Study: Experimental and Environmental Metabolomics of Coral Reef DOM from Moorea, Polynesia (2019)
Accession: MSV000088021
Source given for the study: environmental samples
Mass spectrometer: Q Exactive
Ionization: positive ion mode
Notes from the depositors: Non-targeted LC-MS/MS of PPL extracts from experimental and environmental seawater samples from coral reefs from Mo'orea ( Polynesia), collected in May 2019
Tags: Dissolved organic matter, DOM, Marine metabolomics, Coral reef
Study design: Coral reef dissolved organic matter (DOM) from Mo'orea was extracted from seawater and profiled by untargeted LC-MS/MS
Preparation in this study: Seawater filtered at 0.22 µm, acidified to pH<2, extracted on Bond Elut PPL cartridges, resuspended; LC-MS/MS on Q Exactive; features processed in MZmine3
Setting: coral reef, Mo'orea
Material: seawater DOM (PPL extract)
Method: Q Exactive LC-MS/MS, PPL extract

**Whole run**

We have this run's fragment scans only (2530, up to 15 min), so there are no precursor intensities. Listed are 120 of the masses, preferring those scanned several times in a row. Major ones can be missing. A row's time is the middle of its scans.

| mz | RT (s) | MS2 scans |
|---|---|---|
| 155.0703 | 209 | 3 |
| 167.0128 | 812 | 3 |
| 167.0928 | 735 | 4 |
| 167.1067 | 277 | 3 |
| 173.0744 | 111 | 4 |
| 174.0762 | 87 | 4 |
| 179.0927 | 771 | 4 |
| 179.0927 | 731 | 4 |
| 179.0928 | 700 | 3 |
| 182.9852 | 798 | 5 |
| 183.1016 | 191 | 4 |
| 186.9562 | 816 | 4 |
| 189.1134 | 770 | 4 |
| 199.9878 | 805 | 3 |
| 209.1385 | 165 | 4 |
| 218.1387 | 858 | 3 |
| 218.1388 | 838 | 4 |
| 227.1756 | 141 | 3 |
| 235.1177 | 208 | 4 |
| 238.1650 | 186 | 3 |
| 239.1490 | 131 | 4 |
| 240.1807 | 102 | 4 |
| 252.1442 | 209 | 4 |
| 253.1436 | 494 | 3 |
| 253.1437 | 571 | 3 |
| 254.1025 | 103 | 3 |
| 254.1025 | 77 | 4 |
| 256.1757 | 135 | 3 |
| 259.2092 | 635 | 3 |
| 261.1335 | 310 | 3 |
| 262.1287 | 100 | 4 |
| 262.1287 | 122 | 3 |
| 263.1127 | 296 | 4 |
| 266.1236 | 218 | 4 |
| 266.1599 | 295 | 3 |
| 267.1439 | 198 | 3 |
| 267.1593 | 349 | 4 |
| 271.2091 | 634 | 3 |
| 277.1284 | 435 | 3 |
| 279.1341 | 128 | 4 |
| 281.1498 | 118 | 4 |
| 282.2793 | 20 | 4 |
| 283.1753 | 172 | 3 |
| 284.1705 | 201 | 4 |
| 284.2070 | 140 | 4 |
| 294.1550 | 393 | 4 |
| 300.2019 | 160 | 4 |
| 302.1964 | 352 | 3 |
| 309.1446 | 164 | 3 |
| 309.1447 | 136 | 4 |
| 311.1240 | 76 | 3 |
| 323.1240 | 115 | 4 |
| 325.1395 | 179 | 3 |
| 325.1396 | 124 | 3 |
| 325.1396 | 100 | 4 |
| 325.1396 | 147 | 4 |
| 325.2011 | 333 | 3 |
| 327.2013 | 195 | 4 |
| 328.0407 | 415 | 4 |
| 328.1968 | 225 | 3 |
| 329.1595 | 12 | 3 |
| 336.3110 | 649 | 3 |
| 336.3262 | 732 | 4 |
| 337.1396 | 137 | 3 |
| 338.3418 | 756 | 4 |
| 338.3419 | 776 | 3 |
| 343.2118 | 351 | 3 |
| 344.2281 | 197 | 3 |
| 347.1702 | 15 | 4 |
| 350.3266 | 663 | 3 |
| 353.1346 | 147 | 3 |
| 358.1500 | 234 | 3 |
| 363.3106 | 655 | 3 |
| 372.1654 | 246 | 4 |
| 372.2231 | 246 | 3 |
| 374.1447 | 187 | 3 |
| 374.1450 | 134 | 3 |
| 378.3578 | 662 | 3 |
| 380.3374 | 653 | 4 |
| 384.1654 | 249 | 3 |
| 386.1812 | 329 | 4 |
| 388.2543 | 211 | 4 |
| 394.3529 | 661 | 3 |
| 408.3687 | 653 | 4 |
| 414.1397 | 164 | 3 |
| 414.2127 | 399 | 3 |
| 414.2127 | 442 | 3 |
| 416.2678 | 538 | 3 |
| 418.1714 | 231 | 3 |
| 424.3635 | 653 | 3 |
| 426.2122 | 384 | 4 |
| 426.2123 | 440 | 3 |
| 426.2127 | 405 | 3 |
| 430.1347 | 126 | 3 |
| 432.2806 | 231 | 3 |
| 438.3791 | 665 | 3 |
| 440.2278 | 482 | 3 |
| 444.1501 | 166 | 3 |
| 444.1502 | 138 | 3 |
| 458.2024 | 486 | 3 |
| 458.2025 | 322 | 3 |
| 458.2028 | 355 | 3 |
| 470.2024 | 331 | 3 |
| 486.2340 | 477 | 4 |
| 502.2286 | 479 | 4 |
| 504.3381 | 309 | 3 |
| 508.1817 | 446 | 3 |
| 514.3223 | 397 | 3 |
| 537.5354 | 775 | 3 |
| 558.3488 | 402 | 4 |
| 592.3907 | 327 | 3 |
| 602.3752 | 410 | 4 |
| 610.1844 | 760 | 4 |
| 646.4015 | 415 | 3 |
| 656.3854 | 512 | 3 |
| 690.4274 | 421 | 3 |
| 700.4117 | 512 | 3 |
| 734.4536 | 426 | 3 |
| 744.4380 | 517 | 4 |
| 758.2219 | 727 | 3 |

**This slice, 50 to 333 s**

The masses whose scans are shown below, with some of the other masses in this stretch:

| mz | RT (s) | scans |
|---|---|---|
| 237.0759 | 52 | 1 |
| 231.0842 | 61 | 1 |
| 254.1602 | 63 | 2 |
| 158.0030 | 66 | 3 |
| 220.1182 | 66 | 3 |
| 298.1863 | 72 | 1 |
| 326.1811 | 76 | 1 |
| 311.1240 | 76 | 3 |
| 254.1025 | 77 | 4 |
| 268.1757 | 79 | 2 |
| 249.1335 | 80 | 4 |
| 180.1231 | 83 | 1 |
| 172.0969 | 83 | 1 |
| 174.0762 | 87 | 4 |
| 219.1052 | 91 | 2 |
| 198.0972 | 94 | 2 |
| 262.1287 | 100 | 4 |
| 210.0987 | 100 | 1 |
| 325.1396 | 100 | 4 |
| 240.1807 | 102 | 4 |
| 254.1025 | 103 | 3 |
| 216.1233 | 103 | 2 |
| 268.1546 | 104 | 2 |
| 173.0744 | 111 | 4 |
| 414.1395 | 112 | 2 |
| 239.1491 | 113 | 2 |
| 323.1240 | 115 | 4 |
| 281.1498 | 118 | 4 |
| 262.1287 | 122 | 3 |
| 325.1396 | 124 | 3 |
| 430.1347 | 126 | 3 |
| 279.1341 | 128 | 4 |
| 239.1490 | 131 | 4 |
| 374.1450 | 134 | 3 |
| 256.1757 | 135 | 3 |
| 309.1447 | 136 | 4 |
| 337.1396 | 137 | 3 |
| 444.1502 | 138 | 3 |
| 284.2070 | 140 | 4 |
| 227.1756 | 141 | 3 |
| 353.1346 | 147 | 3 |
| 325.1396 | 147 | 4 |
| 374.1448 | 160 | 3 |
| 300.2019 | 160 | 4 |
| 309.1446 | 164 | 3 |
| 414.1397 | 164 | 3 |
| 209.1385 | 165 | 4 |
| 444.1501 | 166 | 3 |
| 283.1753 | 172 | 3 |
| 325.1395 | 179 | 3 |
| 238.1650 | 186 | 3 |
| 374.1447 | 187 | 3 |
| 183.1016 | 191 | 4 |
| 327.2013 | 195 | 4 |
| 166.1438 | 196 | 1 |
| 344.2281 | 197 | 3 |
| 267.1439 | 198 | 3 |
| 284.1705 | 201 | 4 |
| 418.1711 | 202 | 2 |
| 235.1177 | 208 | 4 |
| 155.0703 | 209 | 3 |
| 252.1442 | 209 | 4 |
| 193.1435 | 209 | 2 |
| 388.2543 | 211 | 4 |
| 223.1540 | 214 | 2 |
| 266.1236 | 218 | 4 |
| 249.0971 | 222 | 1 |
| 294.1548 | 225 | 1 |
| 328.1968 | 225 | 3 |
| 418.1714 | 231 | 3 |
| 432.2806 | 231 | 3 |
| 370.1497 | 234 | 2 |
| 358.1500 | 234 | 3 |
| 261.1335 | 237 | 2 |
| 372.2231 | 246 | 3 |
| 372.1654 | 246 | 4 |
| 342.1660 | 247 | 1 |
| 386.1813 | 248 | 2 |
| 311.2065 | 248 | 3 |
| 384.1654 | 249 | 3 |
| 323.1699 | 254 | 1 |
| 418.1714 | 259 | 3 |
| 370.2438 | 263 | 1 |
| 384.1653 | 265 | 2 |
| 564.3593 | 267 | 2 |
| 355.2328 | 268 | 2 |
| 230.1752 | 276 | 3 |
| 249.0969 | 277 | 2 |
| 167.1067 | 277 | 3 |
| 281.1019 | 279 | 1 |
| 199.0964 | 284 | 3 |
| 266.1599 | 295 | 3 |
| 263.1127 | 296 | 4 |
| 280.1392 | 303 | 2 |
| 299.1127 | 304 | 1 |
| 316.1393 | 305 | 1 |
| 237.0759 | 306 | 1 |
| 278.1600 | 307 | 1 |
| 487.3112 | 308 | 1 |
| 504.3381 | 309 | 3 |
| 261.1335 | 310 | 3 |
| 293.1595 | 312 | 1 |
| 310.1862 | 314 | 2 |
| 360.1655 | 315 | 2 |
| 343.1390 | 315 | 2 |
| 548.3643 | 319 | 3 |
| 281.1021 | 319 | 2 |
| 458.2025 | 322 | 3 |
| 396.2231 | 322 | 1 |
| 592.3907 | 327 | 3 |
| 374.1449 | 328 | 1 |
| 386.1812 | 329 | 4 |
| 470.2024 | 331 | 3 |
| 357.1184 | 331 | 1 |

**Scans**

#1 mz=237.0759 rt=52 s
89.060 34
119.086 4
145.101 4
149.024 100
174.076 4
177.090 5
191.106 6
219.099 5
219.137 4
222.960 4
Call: The ion is C12H13O5+. (p = 1.00).
Peak assignments: 149.024 C8H5O3+ loss of C4H8O2 | 89.060 C4H9O2+

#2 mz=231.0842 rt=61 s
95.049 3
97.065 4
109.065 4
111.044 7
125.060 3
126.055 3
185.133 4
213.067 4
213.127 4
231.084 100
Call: The ion is C8H16NaO6+. (p = 0.91).
Peak assignments: 231.084 C8H16NaO6+ precursor | 125.060 C7H9O2+ | 111.044 C6H7O2+ | 109.065 C7H9O+ | 97.065 C6H9O+ | 95.049 C6H7O+

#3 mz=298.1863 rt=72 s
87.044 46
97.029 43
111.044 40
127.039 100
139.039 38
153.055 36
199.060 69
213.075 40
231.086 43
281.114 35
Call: Likely formula C12H24O7 ([M+NH4]+, ion C12H28NO7+). This scan alone may not settle the call. (p = 0.90).
Peak assignments: 153.055 C8H9O3+ | 139.039 C7H7O3+ | 127.039 C6H7O3+ | 111.044 C6H7O2+ | 97.029 C5H5O2+ | 87.044 C4H7O2+
Possible structures for C12H24O7 [M+NH4]+ (probability): 43% CCOC(=O)COCCOCCOCCOCCO | 57% something else

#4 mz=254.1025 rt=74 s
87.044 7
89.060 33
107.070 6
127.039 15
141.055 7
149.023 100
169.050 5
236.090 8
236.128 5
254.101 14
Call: The ion is C12H16NO5+. (p = 0.99).
Peak assignments: 254.101 C12H16NO5+ precursor | 169.050 C8H9O4+ loss of C4H7NO | 149.023 C8H5O3+ | 141.055 C7H9O3+ | 127.039 C6H7O3+ | 107.070 C4H11O3+ | 89.060 C4H9O2+ | 87.044 C4H7O2+
Possible structures for C12H12O5 [M+NH4]+ (probability): 23% O=C1OCCOCCOC(=O)c2ccccc21 | 77% something else

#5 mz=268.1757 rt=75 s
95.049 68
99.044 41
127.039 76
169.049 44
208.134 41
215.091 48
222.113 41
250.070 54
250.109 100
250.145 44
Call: The ion is C11H26NO6+. Another ion of the same compound would help confirm this.

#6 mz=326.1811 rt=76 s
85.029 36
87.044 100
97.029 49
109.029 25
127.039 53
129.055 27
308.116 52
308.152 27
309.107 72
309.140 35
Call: Tentative composition C13H28NO8+. This spectrum alone may not be enough to confirm it. (p = 0.70).
Peak assignments: 129.055 C6H9O3+ | 127.039 C6H7O3+ | 109.029 C6H5O2+ | 97.029 C5H5O2+ | 87.044 C4H7O2+ | 85.029 C4H5O2+

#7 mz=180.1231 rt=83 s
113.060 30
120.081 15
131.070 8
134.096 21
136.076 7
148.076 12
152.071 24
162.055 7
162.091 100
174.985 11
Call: Tentative composition C7H18NO4+. Another ion of the same compound would help confirm this.

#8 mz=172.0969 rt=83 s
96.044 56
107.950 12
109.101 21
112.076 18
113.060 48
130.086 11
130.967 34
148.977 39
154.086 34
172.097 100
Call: The ion is C8H14NO3+. (p = 0.99).
Peak assignments: 172.097 C8H14NO3+ precursor | 154.086 C8H12NO2+ loss of H2O | 130.086 C6H12NO2+ loss of C2H2O | 113.060 C6H9O2+ loss of C2H5NO | 112.076 C6H10NO+ loss of C2H4O2 | 96.044 C5H6NO+ loss of C3H8O2

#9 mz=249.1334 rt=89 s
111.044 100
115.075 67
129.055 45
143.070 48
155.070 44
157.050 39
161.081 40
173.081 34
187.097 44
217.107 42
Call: Mass differences fit CH4O to 217.107. Candidate ion formulas, none certain: C11H21O6+ 0.65. The first would be C11H20O6 as [M+H]+. Assuming C11H21O6+: fragment formulas: 217.107 C10H17O5+, 187.097 C9H15O4+, 173.081 C8H13O4+, 161.081 C7H13O4+, 155.070 C8H11O3+, 143.070 C7H11O3+, 129.055 C6H9O3+, 115.075 C6H11O2+, 111.044 C6H7O2+. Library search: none.

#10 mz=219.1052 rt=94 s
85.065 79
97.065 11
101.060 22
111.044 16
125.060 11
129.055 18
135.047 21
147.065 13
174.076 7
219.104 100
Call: Tentative composition C10H19O3S+. (p = 0.61).
Peak assignments: 219.104 C10H19O3S+ precursor | 135.047 C5H11O2S+ loss of C5H8O | 129.055 C6H9O3+ loss of C4H10S | 125.060 C7H9O2+ | 111.044 C6H7O2+ | 101.060 C5H9O2+ | 97.065 C6H9O+ | 85.065 C5H9O+

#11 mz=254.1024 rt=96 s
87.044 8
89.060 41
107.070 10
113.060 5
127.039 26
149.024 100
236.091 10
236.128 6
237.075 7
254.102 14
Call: The ion is C12H16NO5+. (p = 0.99).
Peak assignments: 254.102 C12H16NO5+ precursor | 236.091 C12H14NO4+ loss of H2O | 149.024 C8H5O3+ | 127.039 C6H7O3+ | 113.060 C6H9O2+ | 107.070 C4H11O3+ | 89.060 C4H9O2+ | 87.044 C4H7O2+
Possible structures for C12H12O5 [M+NH4]+ (probability): 23% O=C1OCCOCCOC(=O)c2ccccc21 | 77% something else

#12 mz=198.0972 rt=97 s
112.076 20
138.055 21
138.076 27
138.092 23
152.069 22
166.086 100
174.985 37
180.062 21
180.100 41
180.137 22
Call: Tentative composition C6H16NO6+. This spectrum alone may not be enough to confirm it.

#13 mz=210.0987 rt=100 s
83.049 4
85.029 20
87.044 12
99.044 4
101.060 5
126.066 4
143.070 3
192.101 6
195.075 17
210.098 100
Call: Likely formula C8H11N5O2 ([M+H]+, ion C8H12N5O2+). (p = 0.95).
Peak assignments: 210.098 C8H12N5O2+ precursor | 195.075 C7H9N5O2+• | 126.066 C5H8N3O+ loss of C3H4N2O | 101.060 C5H9O2+ | 99.044 C5H7O2+ | 87.044 C4H7O2+ | 85.029 C4H5O2+ | 83.049 C5H7O+

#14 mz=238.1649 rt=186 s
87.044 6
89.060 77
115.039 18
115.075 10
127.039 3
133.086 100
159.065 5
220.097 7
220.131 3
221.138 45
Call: The ion is C10H24NO5+. (p = 1.00). Likely class: Organooxygen compounds.
Peak assignments: 221.138 C10H21O5+ loss of NH3 | 133.086 C6H13O3+ | 115.075 C6H11O2+ | 115.039 C5H7O3+ | 89.060 C4H9O2+ | 87.044 C4H7O2+

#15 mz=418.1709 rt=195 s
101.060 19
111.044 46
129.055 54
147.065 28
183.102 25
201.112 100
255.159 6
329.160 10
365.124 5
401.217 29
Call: Likely formula C18H24O10 ([M+NH4]+, ion C18H28NO10+). This scan alone may not settle the call. (p = 0.92).
Peak assignments: 365.124 C18H21O8+ loss of 2 H2O + NH3 | 329.160 C16H25O7+ loss of C2H3NO3 | 255.159 C14H23O4+ | 201.112 C10H17O4+ | 183.102 C10H15O3+ | 147.065 C6H11O4+ | 129.055 C6H9O3+ | 111.044 C6H7O2+ | 101.060 C5H9O2+

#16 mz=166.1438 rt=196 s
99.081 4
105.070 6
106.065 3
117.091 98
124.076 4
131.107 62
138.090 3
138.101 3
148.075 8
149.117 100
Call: Likely formula C7H16O3 ([M+NH4]+, ion C7H20NO3+). (p = 0.95).
Peak assignments: 149.117 C7H17O3+ loss of NH3 | 131.107 C7H15O2+ loss of H2O + NH3 | 117.091 C6H13O2+

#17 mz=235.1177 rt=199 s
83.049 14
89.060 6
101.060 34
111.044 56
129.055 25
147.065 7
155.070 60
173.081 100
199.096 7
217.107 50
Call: Tentatively 6-[2-(2-hydroxyethoxy)ethoxy]-6-oxohexanoic acid, O=C(O)CCCCC(=O)OCCOCCO (C10H18O6, [M+H]+). (p = 0.53). Likely class: Hydroxy acids and derivatives.
Peak assignments: 217.107 C10H17O5+ loss of H2O | 199.096 C10H15O4+ loss of 2 H2O | 173.081 C8H13O4+ loss of C2H6O2 | 155.070 C8H11O3+ | 147.065 C6H11O4+ loss of C4H8O2 | 129.055 C6H9O3+ | 111.044 C6H7O2+ | 101.060 C5H9O2+ | 89.060 C4H9O2+ | 83.049 C5H7O+
Possible structures for C10H18O6 [M+H]+ (probability): 53% 6-[2-(2-hydroxyethoxy)ethoxy]-6-oxohexanoic acid, O=C(O)CCCCC(=O)OCCOCCO | 18% bis(2-hydroxyethyl) hexanedioate, O=C(CCCCC(=O)OCCO)OCCO | 29% something else

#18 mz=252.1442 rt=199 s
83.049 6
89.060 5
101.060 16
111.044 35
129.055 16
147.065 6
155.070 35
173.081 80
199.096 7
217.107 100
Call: Elutes with scan 17, and the two masses fit one molecule, C10H18O6, as [M+H]+ there and [M+NH4]+ here. So this ion is probably C10H22NO6+.
Peak assignments: 217.107 C10H17O5+ loss of H2O + NH3 | 199.096 C10H15O4+ loss of 2 H2O + NH3 | 173.081 C8H13O4+ | 155.070 C8H11O3+ | 147.065 C6H11O4+ | 129.055 C6H9O3+ | 111.044 C6H7O2+ | 101.060 C5H9O2+ | 89.060 C4H9O2+ | 83.049 C5H7O+

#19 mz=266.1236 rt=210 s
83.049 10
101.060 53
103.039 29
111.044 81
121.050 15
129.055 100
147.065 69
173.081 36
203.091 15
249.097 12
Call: Likely formula C10H16O7 ([M+NH4]+, ion C10H20NO7+). (p = 0.99).
Peak assignments: 249.097 C10H17O7+ loss of NH3 | 203.091 C9H15O5+ loss of CH5NO2 | 173.081 C8H13O4+ loss of C2H7NO3 | 147.065 C6H11O4+ | 129.055 C6H9O3+ | 121.050 C4H9O4+ | 111.044 C6H7O2+ | 103.039 C4H7O3+ | 101.060 C5H9O2+ | 83.049 C5H7O+
Possible structures for C10H16O7 [M+NH4]+ (probability): 17% 6-[2-(carboxymethoxy)ethoxy]-6-oxohexanoic acid, O=C(O)CCCCC(=O)OCCOCC(=O)O (in silico) | 83% something else

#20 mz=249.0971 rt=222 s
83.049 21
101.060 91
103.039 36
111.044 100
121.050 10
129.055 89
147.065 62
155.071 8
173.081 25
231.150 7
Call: This mass peaks at the same time as that of scan 19, and the two masses fit one molecule, C10H16O7, as [M+NH4]+ there and [M+H]+ here. The ion is then C10H17O7+.
Peak assignments: 173.081 C8H13O4+ loss of C2H4O3 | 155.071 C8H11O3+ loss of C2H6O4 | 147.065 C6H11O4+ | 129.055 C6H9O3+ | 121.050 C4H9O4+ | 111.044 C6H7O2+ | 103.039 C4H7O3+ | 101.060 C5H9O2+ | 83.049 C5H7O+
Possible structures for C10H16O7 [M+H]+ (probability): 18% 6-[2-(carboxymethoxy)ethoxy]-6-oxohexanoic acid, O=C(O)CCCCC(=O)OCCOCC(=O)O (in silico) | 82% something else

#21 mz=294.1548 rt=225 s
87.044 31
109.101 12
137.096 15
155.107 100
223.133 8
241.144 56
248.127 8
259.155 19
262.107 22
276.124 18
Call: Tentative composition C12H24NO7+. Another ion of the same compound would help confirm this. (p = 0.69).
Peak assignments: 155.107 C9H15O2+ | 137.096 C9H13O+ | 109.101 C8H13+ | 87.044 C4H7O2+

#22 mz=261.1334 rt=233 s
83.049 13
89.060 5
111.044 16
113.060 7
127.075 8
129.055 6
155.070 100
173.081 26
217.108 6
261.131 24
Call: Reads as magnesium adduct ion (MgC12H19N3O2+). (p = 0.65)

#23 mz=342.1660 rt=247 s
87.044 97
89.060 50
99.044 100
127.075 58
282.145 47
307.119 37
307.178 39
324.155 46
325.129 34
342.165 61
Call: Tentative composition C15H24N3O6+. (p = 0.71).
Peak assignments: 342.165 C15H24N3O6+ precursor | 324.155 C15H22N3O5+ loss of H2O | 282.145 C13H20N3O4+ loss of C2H4O2 | 127.075 C7H11O2+ | 99.044 C5H7O2+ | 89.060 C4H9O2+ | 87.044 C4H7O2+

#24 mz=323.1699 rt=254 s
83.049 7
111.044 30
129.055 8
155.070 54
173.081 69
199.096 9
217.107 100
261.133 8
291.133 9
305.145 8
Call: The ion is C14H27O8+. (p = 1.00).
Peak assignments: 261.133 C12H21O6+ loss of C2H6O2 | 217.107 C10H17O5+ | 173.081 C8H13O4+ | 155.070 C8H11O3+ | 129.055 C6H9O3+ | 111.044 C6H7O2+ | 83.049 C5H7O+

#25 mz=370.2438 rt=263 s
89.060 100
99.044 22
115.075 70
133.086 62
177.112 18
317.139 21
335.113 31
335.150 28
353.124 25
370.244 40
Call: Likely formula C16H32O8 ([M+NH4]+, ion C16H36NO8+). (p = 0.97).
Peak assignments: 370.244 C16H36NO8+ precursor | 177.112 C8H17O4+ | 133.086 C6H13O3+ | 115.075 C6H11O2+ | 99.044 C5H7O2+ | 89.060 C4H9O2+

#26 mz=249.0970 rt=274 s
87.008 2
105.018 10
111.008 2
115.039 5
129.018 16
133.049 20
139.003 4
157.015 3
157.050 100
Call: Likely formula C10H16O7 ([M+H]+, ion C10H17O7+). (p = 1.00). Likely class: Carboxylic acids and derivatives.
Peak assignments: 157.050 C7H9O4+ loss of C3H8O3 | 133.049 C5H9O4+ | 129.018 C5H5O4+ | 115.039 C5H7O3+ | 105.018 C3H5O4+
Possible structures for C10H16O7 [M+H]+ (probability): 19% 5-ethoxy-3-ethoxycarbonyl-3-hydroxy-5-oxopentanoic acid, CCOC(=O)CC(O)(CC(=O)O)C(=O)OCC | 16% CCOC(=O)CC(O)(CC(=O)OCC)C(=O)O | 65% something else

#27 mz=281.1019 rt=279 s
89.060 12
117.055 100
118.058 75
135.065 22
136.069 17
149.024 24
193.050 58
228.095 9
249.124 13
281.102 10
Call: Tentative composition C14H17O6+. (p = 0.54).
Peak assignments: 281.102 C14H17O6+ precursor | 193.050 C10H9O4+ loss of C4H8O2 | 149.024 C8H5O3+ | 135.065 C5H11O4+ | 117.055 C5H9O3+ | 89.060 C4H9O2+

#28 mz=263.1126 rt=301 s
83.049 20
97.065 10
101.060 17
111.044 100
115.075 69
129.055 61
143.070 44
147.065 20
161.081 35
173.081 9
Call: The ion is C11H19O7+. (p = 0.99).
Peak assignments: 173.081 C8H13O4+ loss of C3H6O3 | 161.081 C7H13O4+ | 147.065 C6H11O4+ | 143.070 C7H11O3+ | 129.055 C6H9O3+ | 115.075 C6H11O2+ | 111.044 C6H7O2+ | 101.060 C5H9O2+ | 97.065 C6H9O+ | 83.049 C5H7O+

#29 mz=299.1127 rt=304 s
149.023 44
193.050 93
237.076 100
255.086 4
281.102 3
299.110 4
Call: Tentatively O=C(OCCO)c1ccc(C(=O)OCCOCCO)cc1 (C14H18O7, [M+H]+). (p = 0.67). Likely class: Benzene and substituted derivatives.
Peak assignments: 299.110 C14H19O7+ precursor | 255.086 C12H15O6+ loss of C2H4O | 237.076 C12H13O5+ loss of C2H6O2 | 193.050 C10H9O4+ | 149.023 C8H5O3+
Possible structures for C14H18O7 [M+H]+ (probability): 67% O=C(OCCO)c1ccc(C(=O)OCCOCCO)cc1 | 33% something else

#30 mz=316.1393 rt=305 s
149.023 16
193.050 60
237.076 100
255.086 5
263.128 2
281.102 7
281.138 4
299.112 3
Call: Comes out with scan 29, and the two masses fit one molecule, C14H18O7, as [M+H]+ there and [M+NH4]+ here. That would make the ion C14H22NO7+.
Peak assignments: 281.102 C14H17O6+ loss of H2O + NH3 | 255.086 C12H15O6+ loss of C2H7NO | 237.076 C12H13O5+ | 149.023 C8H5O3+
Possible structures for C14H18O7 [M+NH4]+ (probability): 18% O=C(OCCO)c1ccc(C(=O)OCCOCCO)cc1 | 14% 4-[2-[2-(2-hydroxyethoxy)ethoxy]ethoxycarbonyl]benzoic acid, O=C(O)c1ccc(C(=O)OCCOCCOCCO)cc1 | 68% something else

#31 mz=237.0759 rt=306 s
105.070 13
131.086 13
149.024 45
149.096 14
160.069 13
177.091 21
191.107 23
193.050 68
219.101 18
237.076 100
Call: The ion is C12H13O5+. (p = 0.97).
Peak assignments: 237.076 C12H13O5+ precursor | 193.050 C10H9O4+ loss of C2H4O | 149.096 C10H13O+ loss of C2O4 | 149.024 C8H5O3+ loss of C4H8O2 | 131.086 C10H11+ | 105.070 C8H9+

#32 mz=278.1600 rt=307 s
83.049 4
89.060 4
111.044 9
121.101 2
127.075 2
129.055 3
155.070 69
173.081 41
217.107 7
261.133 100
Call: The ion is C12H24NO6+. (p = 1.00).
Peak assignments: 261.133 C12H21O6+ loss of NH3 | 217.107 C10H17O5+ loss of C2H7NO | 173.081 C8H13O4+ | 111.044 C6H7O2+ | 89.060 C4H9O2+

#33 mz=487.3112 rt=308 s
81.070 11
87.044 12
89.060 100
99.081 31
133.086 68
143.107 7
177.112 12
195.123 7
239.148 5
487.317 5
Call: Likely formula C22H46O11 ([M+H]+, ion C22H47O11+). (p = 0.96). Likely class: Organooxygen compounds.
Peak assignments: 487.317 C22H47O11+ precursor | 239.148 C10H23O6+ | 195.123 C8H19O5+ | 177.112 C8H17O4+ | 143.107 C8H15O2+ | 133.086 C6H13O3+ | 99.081 C6H11O+ | 89.060 C4H9O2+ | 87.044 C4H7O2+ | 81.070 C6H9+

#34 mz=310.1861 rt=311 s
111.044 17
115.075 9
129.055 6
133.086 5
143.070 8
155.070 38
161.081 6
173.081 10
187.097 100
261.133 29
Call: Likely formula C13H24O7 ([M+NH4]+, ion C13H28NO7+). Some main peaks are unassigned, so the spectrum may be mixed.

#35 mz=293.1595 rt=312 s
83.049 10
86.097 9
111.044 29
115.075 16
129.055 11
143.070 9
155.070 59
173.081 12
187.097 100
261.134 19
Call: Comes out with scan 34, and together they fit one molecule, C13H24O7, as [M+NH4]+ there and [M+H]+ here. So this ion is probably C13H25O7+.
Peak assignments: 261.134 C12H21O6+ loss of CH4O | 187.097 C9H15O4+ | 173.081 C8H13O4+ | 155.070 C8H11O3+ | 143.070 C7H11O3+ | 129.055 C6H9O3+ | 115.075 C6H11O2+ | 111.044 C6H7O2+ | 83.049 C5H7O+

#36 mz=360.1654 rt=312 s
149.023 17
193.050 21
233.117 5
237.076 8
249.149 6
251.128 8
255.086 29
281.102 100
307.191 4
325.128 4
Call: Likely formula C16H22O8 ([M+NH4]+, ion C16H26NO8+). (p = 1.00). Likely class: Benzene and substituted derivatives.
Peak assignments: 281.102 C14H17O6+ | 255.086 C12H15O6+ | 251.128 C14H19O4+ | 249.149 C15H21O3+ | 233.117 C14H17O3+ | 193.050 C10H9O4+ | 149.023 C8H5O3+
Possible structures for C16H22O8 [M+NH4]+ (probability): 10% bis[2-(2-hydroxyethoxy)ethyl] benzene-1,4-dicarboxylate, O=C(OCCOCCO)c1ccc(C(=O)OCCOCCO)cc1 | 9% bis[2-(2-hydroxyethoxy)ethyl] benzene-1,3-dicarboxylate, O=C(OCCOCCO)c1cccc(C(=O)OCCOCCO)c1 | 81% something else

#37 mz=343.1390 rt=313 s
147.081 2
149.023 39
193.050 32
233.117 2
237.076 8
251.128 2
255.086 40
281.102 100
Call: Appears at about the same time as scan 36, and the two masses fit one molecule, C16H22O8, as [M+NH4]+ there and [M+H]+ here. [M+H]+ of C16H22O8; a weak lead is bis[2-(2-hydroxyethoxy)ethyl] benzene-1,4-dicarboxylate, O=C(OCCOCCO)c1ccc(C(=O)OCCOCCO)cc1 or something close to it. (p = 0.51). Likely class: Benzene and substituted derivatives.
Peak assignments: 281.102 C14H17O6+ loss of C2H6O2 | 255.086 C12H15O6+ loss of C4H8O2 | 237.076 C12H13O5+ | 193.050 C10H9O4+ | 149.023 C8H5O3+
Possible structures for C16H22O8 [M+H]+ (probability): 27% bis[2-(2-hydroxyethoxy)ethyl] benzene-1,4-dicarboxylate, O=C(OCCOCCO)c1ccc(C(=O)OCCOCCO)cc1 | 6% bis[2-(2-hydroxyethoxy)ethyl] benzene-1,3-dicarboxylate, O=C(OCCOCCO)c1cccc(C(=O)OCCOCCO)c1 | 67% something else

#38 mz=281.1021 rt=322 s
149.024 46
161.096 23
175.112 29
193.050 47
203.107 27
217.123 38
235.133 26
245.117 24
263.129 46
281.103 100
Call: Likely formula C14H16O6 ([M+H]+, ion C14H17O6+). (p = 0.84).
Peak assignments: 281.103 C14H17O6+ precursor | 203.107 C13H15O2+ loss of CH2O4 | 193.050 C10H9O4+ loss of C4H8O2 | 175.112 C12H15O+ | 161.096 C11H13O+ | 149.024 C8H5O3+

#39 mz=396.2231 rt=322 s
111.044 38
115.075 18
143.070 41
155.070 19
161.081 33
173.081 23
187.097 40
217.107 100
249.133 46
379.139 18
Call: Likely formula C17H30O9 ([M+NH4]+, ion C17H34NO9+). (p = 0.99).
Peak assignments: 249.133 C11H21O6+ | 217.107 C10H17O5+ | 187.097 C9H15O4+ | 173.081 C8H13O4+ | 161.081 C7H13O4+ | 155.070 C8H11O3+ | 143.070 C7H11O3+ | 115.075 C6H11O2+ | 111.044 C6H7O2+

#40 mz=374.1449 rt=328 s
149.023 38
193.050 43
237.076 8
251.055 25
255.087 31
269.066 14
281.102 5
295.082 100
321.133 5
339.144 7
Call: Tentative composition C16H24NO9+. (p = 0.67).
Peak assignments: 295.082 C14H15O7+ | 281.102 C14H17O6+ loss of C2H7NO3 | 269.066 C12H13O7+ | 255.087 C12H15O6+ | 237.076 C12H13O5+ | 193.050 C10H9O4+ | 149.023 C8H5O3+

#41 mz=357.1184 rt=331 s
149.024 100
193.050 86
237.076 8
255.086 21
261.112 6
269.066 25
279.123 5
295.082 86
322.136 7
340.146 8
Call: Likely formula C16H20O9 ([M+H]+, ion C16H21O9+). (p = 0.94). Likely class: Benzene and substituted derivatives.
Peak assignments: 295.082 C14H15O7+ loss of C2H6O2 | 279.123 C15H19O5+ loss of CH2O4 | 269.066 C12H13O7+ loss of C4H8O2 | 261.112 C15H17O4+ loss of CH4O5 | 255.086 C12H15O6+ | 237.076 C12H13O5+ | 193.050 C10H9O4+ | 149.024 C8H5O3+

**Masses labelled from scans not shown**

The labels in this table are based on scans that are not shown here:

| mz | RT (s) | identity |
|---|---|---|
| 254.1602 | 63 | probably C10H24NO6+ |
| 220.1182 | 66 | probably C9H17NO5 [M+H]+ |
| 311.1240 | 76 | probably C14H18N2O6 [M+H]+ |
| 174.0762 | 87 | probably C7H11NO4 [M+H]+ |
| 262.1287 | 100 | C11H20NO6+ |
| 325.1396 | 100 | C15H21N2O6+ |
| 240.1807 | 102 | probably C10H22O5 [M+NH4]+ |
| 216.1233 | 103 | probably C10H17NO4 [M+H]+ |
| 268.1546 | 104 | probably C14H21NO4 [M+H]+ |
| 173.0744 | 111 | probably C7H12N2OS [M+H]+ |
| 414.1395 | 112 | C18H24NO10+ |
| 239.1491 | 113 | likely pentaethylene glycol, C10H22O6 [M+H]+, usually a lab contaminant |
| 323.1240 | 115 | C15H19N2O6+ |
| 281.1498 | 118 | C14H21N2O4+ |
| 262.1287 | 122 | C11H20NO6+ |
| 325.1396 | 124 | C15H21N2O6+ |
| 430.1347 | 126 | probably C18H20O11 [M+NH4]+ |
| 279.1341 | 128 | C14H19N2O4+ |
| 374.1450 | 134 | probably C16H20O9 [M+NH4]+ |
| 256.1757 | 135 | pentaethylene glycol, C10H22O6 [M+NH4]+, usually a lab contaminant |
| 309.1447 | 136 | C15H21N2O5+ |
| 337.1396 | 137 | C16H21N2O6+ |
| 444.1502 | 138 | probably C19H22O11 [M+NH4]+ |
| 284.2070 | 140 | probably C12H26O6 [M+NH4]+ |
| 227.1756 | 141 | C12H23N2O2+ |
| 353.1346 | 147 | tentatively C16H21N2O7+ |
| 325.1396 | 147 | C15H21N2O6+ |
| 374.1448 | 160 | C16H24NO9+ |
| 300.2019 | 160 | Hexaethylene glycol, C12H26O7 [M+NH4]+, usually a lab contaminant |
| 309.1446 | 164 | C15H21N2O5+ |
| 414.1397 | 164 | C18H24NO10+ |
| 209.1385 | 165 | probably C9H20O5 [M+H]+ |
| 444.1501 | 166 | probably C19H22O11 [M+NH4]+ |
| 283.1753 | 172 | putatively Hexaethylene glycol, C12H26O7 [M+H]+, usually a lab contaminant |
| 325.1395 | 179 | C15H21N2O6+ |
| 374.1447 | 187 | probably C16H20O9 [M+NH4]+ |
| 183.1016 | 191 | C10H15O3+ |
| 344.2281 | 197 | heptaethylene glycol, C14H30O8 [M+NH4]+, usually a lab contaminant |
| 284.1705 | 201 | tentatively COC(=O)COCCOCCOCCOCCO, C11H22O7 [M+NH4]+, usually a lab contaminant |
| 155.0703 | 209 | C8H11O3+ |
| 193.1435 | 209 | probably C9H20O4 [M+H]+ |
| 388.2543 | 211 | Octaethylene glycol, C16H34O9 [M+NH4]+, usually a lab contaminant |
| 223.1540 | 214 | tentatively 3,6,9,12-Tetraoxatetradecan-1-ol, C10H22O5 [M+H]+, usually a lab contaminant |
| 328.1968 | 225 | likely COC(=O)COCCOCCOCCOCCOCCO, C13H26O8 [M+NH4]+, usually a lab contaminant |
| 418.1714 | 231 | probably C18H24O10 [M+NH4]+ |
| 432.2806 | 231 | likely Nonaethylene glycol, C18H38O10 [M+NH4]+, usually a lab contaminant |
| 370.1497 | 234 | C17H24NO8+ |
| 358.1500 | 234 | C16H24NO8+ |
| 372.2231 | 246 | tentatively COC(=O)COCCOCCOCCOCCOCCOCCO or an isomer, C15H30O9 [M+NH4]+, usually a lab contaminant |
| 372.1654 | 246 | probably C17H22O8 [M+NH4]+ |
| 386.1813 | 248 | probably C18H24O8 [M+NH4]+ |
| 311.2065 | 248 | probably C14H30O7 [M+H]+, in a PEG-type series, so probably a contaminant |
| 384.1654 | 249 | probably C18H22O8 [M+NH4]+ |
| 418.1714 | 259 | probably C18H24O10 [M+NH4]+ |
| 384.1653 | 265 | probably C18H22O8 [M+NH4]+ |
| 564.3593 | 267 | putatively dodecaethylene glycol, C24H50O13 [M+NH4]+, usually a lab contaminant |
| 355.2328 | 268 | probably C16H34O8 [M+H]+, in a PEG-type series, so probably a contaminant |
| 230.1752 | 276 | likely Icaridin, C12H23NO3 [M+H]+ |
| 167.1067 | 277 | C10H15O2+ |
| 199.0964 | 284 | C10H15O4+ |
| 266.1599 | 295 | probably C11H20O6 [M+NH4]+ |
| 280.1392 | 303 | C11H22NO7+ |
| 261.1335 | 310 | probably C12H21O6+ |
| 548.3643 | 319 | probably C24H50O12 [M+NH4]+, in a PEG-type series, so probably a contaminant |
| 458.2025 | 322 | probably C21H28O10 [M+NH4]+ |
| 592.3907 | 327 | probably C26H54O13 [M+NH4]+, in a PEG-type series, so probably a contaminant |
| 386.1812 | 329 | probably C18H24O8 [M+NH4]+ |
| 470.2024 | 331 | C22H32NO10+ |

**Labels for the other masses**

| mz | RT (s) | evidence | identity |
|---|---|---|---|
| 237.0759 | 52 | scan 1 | C12H13O5+ |
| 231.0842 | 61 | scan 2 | C8H16NaO6+ |
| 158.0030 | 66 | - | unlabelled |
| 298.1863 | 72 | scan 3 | probably C12H24O7 [M+NH4]+ |
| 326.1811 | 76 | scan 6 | tentatively C13H28NO8+ |
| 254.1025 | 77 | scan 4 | C12H16NO5+ |
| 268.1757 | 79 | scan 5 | probably C11H26NO6+ |
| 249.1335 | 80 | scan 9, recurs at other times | unlabelled (perhaps background, or a peak's tail) |
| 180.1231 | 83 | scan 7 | tentatively C7H18NO4+ |
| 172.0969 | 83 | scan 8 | C8H14NO3+ |
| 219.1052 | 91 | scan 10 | tentatively C10H19O3S+ |
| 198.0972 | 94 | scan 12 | tentatively C6H16NO6+ |
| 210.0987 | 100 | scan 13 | probably C8H11N5O2 [M+H]+ |
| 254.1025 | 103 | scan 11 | C12H16NO5+ |
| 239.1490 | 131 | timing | probably [M+H]+ of the molecule that gives 256.1757 (pentaethylene glycol), usually a lab contaminant |
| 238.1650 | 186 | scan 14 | C10H24NO5+ |
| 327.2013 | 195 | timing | probably [M+H]+ of the molecule that gives 344.2281 (heptaethylene glycol), usually a lab contaminant |
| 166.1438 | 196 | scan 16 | probably C7H16O3 [M+NH4]+ |
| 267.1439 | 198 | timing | probably [M+H]+ of the molecule that gives 284.1705 (tentatively COC(=O)COCCOCCOCCOCCO), usually a lab contaminant |
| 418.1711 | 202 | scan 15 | probably C18H24O10 [M+NH4]+ |
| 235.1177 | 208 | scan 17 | tentatively 6-[2-(2-hydroxyethoxy)ethoxy]-6-oxohexanoic acid, C10H18O6 [M+H]+, usually a lab contaminant |
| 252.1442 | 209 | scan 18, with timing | probably [M+NH4]+ of the molecule that gives 235.1177 (C10H18O6), usually a lab contaminant |
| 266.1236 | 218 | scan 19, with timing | probably [M+NH4]+ of the molecule that gives 249.0971 (C10H16O7) |
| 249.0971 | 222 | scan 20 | probably C10H16O7 [M+H]+ |
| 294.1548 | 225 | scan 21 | tentatively C12H24NO7+ |
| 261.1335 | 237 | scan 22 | probably a magnesium adduct ion |
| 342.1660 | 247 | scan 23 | tentatively C15H24N3O6+ |
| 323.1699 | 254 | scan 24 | C14H27O8+ |
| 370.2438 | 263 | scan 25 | probably C16H32O8 [M+NH4]+ |
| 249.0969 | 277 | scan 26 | probably C10H16O7 [M+H]+ |
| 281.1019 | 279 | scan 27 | tentatively C14H17O6+ |
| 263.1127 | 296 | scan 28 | C11H19O7+ |
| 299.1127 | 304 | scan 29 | tentatively O=C(OCCO)c1ccc(C(=O)OCCOCCO)cc1, C14H18O7 [M+H]+, usually a lab contaminant |
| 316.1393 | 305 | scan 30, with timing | probably [M+NH4]+ of the molecule that gives 299.1127 (tentatively O=C(OCCO)c1ccc(C(=O)OCCOCCO)cc1), usually a lab contaminant |
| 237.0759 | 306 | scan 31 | C12H13O5+ |
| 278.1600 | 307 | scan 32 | C12H24NO6+ |
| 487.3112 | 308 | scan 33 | probably C22H46O11 [M+H]+, in a PEG-type series, so probably a contaminant |
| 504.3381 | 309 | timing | probably [M+NH4]+ of the molecule that gives 487.3112 (C22H46O11), in a PEG-type series, so probably a contaminant |
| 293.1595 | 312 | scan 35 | probably C13H24O7 [M+H]+ |
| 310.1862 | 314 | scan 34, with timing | probably [M+NH4]+ of the molecule that gives 293.1595 (C13H24O7) |
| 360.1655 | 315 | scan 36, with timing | probably [M+NH4]+ of the molecule that gives 343.1390 (C16H22O8), usually a lab contaminant |
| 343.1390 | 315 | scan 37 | tentatively bis[2-(2-hydroxyethoxy)ethyl] benzene-1,4-dicarboxylate or an isomer, C16H22O8 [M+H]+, usually a lab contaminant |
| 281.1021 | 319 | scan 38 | probably C14H16O6 [M+H]+ |
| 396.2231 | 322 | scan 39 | probably C17H30O9 [M+NH4]+ |
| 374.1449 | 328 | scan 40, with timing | probably [M+NH4]+ of the molecule that gives 357.1184 (C16H20O9) |
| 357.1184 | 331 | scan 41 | probably C16H20O9 [M+H]+ |

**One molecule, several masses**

- At 135 s, 2 masses probably come from one molecule, pentaethylene glycol (C10H22O6), usually a lab contaminant: 256.1757 [M+NH4]+ and 239.1490 [M+H]+.
- At 197 s, 2 masses probably come from one molecule, heptaethylene glycol (C14H30O8), usually a lab contaminant: 344.2281 [M+NH4]+ and 327.2013 [M+H]+.
- At 201 s, 2 masses probably come from one molecule, tentatively COC(=O)COCCOCCOCCOCCO (C11H22O7), usually a lab contaminant: 284.1705 [M+NH4]+ and 267.1439 [M+H]+.
- At 208 s, 2 masses probably come from one molecule, tentatively 6-[2-(2-hydroxyethoxy)ethoxy]-6-oxohexanoic acid (C10H18O6), usually a lab contaminant: 235.1177 [M+H]+ and 252.1442 [M+NH4]+.
- At 222 s, 2 masses probably come from one molecule, C10H16O7: 249.0971 [M+H]+ and 266.1236 [M+NH4]+.
- At 304 s, 2 masses probably come from one molecule, tentatively O=C(OCCO)c1ccc(C(=O)OCCOCCO)cc1 (C14H18O7), usually a lab contaminant: 299.1127 [M+H]+ and 316.1393 [M+NH4]+.
- At 308 s, 2 masses probably come from one molecule, C22H46O11, in a PEG-type series, so probably a contaminant: 487.3112 [M+H]+ and 504.3381 [M+NH4]+.
- At 312 s, 2 masses probably come from one molecule, C13H24O7: 293.1595 [M+H]+ and 310.1862 [M+NH4]+.
- At 315 s, 2 masses probably come from one molecule, tentatively bis[2-(2-hydroxyethoxy)ethyl] benzene-1,4-dicarboxylate or an isomer (C16H22O8), usually a lab contaminant: 343.1390 [M+H]+ and 360.1655 [M+NH4]+.
- At 331 s, 2 masses probably come from one molecule, C16H20O9: 357.1184 [M+H]+ and 374.1449 [M+NH4]+.